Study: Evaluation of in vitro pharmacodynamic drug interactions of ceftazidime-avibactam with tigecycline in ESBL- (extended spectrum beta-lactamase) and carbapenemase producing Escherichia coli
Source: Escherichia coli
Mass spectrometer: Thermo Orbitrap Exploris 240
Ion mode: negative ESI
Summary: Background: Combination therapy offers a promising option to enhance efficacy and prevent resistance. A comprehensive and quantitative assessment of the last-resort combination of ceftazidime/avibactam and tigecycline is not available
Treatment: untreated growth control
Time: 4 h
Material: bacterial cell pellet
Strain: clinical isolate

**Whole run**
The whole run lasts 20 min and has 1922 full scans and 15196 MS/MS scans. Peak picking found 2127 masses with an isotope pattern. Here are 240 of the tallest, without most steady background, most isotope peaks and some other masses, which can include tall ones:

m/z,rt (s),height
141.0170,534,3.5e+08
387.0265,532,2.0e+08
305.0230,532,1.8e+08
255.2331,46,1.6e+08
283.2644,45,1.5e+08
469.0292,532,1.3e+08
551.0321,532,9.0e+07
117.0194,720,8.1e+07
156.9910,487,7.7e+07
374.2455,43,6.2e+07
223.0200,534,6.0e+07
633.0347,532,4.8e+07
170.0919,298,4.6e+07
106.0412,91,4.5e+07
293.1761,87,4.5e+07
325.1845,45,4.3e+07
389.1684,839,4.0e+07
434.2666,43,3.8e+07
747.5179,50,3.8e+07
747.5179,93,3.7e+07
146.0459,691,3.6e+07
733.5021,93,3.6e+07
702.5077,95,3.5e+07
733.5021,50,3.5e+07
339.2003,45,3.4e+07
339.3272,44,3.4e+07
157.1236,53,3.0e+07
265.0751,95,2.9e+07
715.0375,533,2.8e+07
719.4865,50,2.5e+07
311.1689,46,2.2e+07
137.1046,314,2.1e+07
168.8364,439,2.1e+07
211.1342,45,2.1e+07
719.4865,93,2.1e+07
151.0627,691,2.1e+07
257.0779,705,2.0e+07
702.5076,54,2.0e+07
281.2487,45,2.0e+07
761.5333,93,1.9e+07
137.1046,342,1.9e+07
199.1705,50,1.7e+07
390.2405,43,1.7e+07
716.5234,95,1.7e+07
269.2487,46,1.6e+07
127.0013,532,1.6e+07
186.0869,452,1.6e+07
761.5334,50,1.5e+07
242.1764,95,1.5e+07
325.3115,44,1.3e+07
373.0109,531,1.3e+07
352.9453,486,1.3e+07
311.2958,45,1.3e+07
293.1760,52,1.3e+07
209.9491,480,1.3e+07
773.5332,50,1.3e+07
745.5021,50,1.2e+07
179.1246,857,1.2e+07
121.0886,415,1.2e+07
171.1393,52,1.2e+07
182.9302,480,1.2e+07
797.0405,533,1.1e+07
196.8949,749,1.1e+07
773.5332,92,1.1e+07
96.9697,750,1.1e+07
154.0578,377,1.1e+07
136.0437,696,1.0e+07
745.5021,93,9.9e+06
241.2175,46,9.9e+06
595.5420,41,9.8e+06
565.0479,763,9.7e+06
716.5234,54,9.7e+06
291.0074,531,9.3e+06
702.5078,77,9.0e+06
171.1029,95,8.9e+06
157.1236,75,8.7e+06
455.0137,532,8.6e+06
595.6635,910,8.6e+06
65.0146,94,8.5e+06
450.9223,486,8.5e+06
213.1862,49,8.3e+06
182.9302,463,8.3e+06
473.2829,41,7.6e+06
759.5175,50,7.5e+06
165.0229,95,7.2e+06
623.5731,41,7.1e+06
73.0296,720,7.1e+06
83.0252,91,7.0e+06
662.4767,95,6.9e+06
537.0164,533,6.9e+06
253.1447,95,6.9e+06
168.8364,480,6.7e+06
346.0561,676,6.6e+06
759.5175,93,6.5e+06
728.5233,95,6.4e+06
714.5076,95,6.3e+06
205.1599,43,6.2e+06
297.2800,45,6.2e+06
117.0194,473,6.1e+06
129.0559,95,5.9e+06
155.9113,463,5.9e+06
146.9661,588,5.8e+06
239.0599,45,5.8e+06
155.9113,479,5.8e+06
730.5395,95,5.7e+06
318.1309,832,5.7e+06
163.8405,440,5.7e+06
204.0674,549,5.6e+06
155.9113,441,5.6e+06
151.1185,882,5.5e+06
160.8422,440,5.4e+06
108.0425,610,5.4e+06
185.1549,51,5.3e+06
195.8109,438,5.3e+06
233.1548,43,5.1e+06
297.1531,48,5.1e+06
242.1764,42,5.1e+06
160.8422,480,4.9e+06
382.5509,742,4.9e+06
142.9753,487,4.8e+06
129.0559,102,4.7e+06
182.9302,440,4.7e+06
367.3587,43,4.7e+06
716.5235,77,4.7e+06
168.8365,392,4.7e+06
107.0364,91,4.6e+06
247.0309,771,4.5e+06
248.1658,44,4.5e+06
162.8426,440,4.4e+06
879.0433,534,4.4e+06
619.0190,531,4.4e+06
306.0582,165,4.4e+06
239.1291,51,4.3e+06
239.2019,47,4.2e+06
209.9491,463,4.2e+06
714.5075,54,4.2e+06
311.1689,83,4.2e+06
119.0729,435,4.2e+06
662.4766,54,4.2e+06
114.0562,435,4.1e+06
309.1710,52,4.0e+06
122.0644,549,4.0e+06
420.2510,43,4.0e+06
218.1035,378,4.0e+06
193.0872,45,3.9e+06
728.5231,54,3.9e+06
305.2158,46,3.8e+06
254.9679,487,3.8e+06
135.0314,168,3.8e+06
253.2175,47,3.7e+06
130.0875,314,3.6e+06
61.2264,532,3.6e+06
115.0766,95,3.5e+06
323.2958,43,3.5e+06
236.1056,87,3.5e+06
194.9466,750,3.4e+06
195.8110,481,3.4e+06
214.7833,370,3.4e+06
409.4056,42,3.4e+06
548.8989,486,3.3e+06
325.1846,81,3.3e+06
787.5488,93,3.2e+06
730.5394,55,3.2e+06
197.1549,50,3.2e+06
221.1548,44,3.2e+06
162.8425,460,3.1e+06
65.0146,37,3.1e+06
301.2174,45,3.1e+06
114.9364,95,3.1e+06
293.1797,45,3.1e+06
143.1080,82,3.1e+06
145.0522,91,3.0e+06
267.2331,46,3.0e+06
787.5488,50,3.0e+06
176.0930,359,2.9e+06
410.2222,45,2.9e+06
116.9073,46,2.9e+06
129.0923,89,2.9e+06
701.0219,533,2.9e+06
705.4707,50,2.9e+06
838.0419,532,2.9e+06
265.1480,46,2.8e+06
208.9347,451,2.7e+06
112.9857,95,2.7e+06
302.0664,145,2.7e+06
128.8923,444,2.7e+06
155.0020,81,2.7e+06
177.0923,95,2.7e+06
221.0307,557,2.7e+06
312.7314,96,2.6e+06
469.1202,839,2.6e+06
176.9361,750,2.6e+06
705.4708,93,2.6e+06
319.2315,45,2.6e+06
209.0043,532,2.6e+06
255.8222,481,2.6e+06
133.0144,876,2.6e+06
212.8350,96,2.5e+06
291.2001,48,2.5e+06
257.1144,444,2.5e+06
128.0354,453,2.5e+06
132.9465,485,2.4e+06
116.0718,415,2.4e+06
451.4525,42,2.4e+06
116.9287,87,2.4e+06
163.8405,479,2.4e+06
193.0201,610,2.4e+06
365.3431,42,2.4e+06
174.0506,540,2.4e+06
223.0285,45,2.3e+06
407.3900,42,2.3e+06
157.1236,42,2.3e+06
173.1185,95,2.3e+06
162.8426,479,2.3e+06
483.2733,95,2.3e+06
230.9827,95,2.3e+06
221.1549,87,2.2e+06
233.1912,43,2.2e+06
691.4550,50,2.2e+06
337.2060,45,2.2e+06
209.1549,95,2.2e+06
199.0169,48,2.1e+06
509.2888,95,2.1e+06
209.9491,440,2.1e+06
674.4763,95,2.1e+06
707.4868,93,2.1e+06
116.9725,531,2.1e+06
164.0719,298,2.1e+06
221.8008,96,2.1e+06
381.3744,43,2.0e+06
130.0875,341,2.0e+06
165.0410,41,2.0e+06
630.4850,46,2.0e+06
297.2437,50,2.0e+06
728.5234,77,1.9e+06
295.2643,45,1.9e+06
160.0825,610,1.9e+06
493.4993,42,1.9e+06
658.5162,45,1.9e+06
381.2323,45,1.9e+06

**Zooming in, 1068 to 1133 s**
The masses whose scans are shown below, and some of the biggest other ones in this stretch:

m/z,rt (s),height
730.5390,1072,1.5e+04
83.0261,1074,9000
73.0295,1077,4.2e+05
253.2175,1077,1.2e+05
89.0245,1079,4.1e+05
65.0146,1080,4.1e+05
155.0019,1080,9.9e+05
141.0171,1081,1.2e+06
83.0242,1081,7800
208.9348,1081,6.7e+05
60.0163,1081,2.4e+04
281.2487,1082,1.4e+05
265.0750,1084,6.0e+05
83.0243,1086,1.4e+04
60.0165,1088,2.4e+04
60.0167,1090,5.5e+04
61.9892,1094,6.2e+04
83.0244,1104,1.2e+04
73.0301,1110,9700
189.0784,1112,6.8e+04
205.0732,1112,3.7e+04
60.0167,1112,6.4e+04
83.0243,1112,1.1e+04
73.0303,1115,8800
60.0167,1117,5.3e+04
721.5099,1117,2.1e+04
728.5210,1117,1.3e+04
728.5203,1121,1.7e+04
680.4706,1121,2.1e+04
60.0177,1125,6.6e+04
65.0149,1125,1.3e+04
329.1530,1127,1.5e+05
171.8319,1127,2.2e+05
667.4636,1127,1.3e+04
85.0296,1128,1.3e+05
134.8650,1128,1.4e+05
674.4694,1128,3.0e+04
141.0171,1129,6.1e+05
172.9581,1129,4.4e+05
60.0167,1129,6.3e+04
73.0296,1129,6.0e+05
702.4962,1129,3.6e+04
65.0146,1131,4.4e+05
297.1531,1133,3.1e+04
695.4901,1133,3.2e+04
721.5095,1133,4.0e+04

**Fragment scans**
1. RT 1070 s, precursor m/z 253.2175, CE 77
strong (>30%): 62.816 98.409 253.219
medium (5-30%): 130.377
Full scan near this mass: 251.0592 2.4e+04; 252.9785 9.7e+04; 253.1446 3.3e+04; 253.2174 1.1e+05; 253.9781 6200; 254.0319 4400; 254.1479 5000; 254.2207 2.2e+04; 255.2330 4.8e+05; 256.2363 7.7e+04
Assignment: The ion is C16H29O2-. A better scan would help confirm this. The spectrum may be mixed.

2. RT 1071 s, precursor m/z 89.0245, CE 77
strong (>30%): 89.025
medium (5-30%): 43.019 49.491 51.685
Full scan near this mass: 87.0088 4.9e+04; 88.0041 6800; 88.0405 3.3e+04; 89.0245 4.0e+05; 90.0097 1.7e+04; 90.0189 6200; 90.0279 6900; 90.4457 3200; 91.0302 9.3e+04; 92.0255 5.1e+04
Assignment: The ion is C3H5O3-. A better scan would help confirm this.
Annotated peaks: m/z 43.019 C2H3O-; m/z 89.025 precursor

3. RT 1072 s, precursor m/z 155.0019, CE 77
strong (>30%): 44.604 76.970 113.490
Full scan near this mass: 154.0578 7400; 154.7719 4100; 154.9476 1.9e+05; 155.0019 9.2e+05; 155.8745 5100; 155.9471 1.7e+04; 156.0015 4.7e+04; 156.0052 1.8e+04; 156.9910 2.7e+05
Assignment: The ion is C3H7O5S-. A better scan would help confirm this.
Annotated peaks: m/z 76.970 CHO2S-
Candidates for C3H8O5S [M-H]-, with the chance of each: methyl 2,2-dihydroxyethanesulfonate, COS(=O)(=O)CC(O)O, p=12%; 2-hydroxypropan-2-yl hydrogen sulfate, CC(C)(O)OS(=O)(=O)O, p=4%; 2,3-dihydroxypropyl hydrogen sulfite, O=S(O)OCC(O)CO, p=3%; none of these, p=81%

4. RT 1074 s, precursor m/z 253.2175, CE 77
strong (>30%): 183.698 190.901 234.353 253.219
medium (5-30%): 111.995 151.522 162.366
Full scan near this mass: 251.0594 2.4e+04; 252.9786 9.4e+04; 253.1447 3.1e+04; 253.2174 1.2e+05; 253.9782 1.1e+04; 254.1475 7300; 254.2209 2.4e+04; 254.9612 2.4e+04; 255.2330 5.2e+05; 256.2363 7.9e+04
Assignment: The ion is C16H29O2-. A better scan would help confirm this. Some main peaks are unassigned, so the spectrum may be mixed. The spectrum may be mixed.

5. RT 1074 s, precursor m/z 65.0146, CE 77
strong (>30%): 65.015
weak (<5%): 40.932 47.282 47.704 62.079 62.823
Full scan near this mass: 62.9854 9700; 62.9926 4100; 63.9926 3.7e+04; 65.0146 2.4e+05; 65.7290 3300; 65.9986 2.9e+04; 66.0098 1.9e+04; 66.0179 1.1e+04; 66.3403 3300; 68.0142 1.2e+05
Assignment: The ion is C3HN2-. A better scan would help confirm this.

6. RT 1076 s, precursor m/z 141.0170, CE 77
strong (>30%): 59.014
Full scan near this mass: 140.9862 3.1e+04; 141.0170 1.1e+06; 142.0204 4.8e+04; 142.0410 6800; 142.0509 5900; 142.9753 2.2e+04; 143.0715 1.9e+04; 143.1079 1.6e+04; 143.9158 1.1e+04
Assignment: Tentative composition C4H6NaO4-. This ion alone may not settle the call.
Annotated peaks: m/z 59.014 C2H3O2-

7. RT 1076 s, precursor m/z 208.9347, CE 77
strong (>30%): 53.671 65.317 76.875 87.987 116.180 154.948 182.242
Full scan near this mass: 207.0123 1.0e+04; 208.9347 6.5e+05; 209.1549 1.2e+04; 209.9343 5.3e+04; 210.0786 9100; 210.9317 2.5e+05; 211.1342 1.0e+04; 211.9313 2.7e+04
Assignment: Tentative composition C5H3Cl2N2OS-. Some main peaks are unassigned, so the spectrum may be mixed.

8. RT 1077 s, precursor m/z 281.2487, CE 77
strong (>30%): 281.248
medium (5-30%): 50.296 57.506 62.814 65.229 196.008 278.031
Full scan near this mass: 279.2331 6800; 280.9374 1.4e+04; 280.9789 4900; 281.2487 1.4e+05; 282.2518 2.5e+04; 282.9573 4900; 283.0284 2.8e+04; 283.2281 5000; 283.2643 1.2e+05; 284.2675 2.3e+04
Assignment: The ion is C18H33O2-. A better scan would help confirm this. Some main peaks are unassigned, so the spectrum may be mixed.

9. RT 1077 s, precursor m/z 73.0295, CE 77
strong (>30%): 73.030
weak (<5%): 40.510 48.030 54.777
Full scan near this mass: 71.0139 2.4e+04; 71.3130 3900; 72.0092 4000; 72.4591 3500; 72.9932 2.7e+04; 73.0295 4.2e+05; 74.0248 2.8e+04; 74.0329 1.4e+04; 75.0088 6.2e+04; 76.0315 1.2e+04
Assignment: Tentative composition C3H5O2-. A better scan would help confirm this.

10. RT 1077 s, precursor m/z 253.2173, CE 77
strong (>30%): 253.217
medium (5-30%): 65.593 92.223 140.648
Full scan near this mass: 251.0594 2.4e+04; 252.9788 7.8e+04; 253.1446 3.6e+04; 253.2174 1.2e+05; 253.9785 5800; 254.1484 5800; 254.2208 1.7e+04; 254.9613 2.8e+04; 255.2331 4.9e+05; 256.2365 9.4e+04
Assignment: The ion is C16H29O2-. A better scan would help confirm this.

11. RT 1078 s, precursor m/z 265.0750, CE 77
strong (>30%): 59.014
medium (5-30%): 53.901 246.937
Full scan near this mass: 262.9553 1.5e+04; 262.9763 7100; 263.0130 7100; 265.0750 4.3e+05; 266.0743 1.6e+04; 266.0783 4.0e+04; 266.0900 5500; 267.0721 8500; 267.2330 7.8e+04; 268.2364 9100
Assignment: C10H17O6S-; most likely C10H18O6S as [M-H]-. No structure assigned. A better scan would help confirm this.
Annotated peaks: m/z 59.014 C2H3O2-

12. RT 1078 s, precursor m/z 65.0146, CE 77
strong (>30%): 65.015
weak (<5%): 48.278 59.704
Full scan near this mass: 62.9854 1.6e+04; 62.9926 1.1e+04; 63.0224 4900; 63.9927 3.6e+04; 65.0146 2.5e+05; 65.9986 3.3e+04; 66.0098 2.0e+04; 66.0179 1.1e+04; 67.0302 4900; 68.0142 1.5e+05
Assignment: The ion is C3HN2-. A better scan would help confirm this.

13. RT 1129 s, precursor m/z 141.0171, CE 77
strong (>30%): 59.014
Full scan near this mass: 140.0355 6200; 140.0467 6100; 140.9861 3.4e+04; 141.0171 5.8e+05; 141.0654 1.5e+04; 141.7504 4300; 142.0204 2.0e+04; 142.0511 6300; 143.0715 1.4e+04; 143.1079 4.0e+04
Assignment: Tentative composition C4H6NaO4-. This ion alone may not settle the call.
Annotated peaks: m/z 59.014 C2H3O2-

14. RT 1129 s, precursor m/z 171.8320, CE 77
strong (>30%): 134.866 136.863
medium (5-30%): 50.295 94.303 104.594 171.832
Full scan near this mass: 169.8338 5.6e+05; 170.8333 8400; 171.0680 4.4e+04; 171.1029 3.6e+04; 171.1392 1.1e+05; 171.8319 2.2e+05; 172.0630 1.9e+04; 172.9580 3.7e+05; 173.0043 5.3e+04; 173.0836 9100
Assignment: Likely inorganic or metal-containing ion. A better scan would help confirm this.

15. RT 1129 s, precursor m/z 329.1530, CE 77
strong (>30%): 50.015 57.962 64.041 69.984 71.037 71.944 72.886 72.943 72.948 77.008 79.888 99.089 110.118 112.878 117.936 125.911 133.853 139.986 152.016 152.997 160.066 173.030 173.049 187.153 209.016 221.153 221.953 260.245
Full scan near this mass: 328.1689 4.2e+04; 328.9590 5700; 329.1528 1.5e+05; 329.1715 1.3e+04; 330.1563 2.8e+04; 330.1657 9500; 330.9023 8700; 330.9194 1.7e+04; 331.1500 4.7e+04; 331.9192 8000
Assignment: Tentative composition C17H26ClO4-. A better scan would help confirm this. Some main peaks are unassigned, so the spectrum may be mixed.

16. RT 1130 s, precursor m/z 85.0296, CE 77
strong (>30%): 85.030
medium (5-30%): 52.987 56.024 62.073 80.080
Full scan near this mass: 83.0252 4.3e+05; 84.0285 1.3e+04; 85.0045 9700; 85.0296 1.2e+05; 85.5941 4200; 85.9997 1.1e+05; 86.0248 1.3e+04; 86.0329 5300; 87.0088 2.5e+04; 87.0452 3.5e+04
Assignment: The ion is C4H5O2-.

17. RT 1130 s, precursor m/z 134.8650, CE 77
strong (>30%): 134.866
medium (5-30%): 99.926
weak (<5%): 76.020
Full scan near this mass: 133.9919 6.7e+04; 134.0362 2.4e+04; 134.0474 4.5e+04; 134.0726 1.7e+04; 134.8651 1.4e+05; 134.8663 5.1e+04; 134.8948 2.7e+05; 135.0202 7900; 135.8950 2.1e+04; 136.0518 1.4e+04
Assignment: Likely inorganic or metal-containing ion. A better scan would help confirm this. The spectrum may be mixed.

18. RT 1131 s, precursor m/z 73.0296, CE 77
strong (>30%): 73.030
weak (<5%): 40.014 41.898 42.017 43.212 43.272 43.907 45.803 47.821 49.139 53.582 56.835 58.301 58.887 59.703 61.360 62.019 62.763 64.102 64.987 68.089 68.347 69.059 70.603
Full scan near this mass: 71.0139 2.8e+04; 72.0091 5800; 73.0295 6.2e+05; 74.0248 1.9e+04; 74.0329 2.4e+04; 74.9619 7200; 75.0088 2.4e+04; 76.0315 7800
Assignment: Tentative composition C3H5O2-.

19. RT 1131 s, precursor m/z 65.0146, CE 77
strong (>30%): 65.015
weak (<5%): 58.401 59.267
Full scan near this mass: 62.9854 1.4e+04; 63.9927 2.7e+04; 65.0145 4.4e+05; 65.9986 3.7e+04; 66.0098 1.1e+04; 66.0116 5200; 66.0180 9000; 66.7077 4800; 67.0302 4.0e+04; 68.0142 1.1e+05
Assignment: The ion is C3HN2-. A better scan would help confirm this.

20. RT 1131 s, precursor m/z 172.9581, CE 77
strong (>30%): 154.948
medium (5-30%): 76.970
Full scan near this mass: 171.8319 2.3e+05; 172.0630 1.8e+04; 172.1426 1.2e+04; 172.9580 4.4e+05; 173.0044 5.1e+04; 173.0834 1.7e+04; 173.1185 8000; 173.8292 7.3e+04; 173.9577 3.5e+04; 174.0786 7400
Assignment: Tentative composition C2H5O5S2-. A better scan would help confirm this.
Annotated peaks: m/z 76.970 CHO2S-; m/z 154.948 C2H3O4S2-

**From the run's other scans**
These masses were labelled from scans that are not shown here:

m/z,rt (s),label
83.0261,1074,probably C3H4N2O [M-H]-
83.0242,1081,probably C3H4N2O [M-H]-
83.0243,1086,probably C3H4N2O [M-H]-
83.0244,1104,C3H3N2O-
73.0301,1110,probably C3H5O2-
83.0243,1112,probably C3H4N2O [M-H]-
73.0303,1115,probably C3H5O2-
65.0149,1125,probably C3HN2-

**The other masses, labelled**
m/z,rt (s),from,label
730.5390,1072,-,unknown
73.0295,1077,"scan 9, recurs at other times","tentatively C3H5O2- (perhaps background, or a peak's tail)"
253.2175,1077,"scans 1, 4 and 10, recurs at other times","probably C16H29O2- (the spectrum may be mixed) (perhaps background, or a peak's tail)"
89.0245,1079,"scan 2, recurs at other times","probably C3H5O3- (perhaps background, or a peak's tail)"
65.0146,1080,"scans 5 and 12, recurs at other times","probably C3HN2- (perhaps background, or a peak's tail)"
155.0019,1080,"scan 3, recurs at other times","probably C3H7O5S- (perhaps background, or a peak's tail)"
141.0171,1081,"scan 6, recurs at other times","tentatively C4H6NaO4- (perhaps background, or a peak's tail)"
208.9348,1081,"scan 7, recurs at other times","tentatively C5H3Cl2N2OS- (the spectrum may be mixed) (perhaps background, or a peak's tail)"
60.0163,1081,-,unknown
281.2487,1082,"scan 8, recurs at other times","probably C18H33O2- (the spectrum may be mixed) (perhaps background, or a peak's tail)"
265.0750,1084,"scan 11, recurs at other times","probably C10H18O6S [M-H]- (perhaps background, or a peak's tail)"
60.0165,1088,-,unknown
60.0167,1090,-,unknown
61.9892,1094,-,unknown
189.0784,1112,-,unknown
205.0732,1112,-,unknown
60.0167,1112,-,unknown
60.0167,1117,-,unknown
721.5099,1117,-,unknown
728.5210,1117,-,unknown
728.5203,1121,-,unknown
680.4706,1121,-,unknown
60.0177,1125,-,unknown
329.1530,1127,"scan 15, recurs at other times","tentatively C17H26ClO4- (the spectrum may be mixed) (perhaps background, or a peak's tail)"
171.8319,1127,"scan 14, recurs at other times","probably an inorganic or metal-containing ion (perhaps background, or a peak's tail)"
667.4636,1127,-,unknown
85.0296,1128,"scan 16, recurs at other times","probably C4H5O2- (perhaps background, or a peak's tail)"
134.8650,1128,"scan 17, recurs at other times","probably an inorganic or metal-containing ion (perhaps background, or a peak's tail)"
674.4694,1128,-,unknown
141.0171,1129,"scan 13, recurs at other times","tentatively C4H6NaO4- (perhaps background, or a peak's tail)"
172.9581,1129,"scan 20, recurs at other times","tentatively C2H5O5S2- (perhaps background, or a peak's tail)"
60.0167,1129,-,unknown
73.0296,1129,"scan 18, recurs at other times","tentatively C3H5O2- (perhaps background, or a peak's tail)"
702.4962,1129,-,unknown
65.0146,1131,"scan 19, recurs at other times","probably C3HN2- (perhaps background, or a peak's tail)"
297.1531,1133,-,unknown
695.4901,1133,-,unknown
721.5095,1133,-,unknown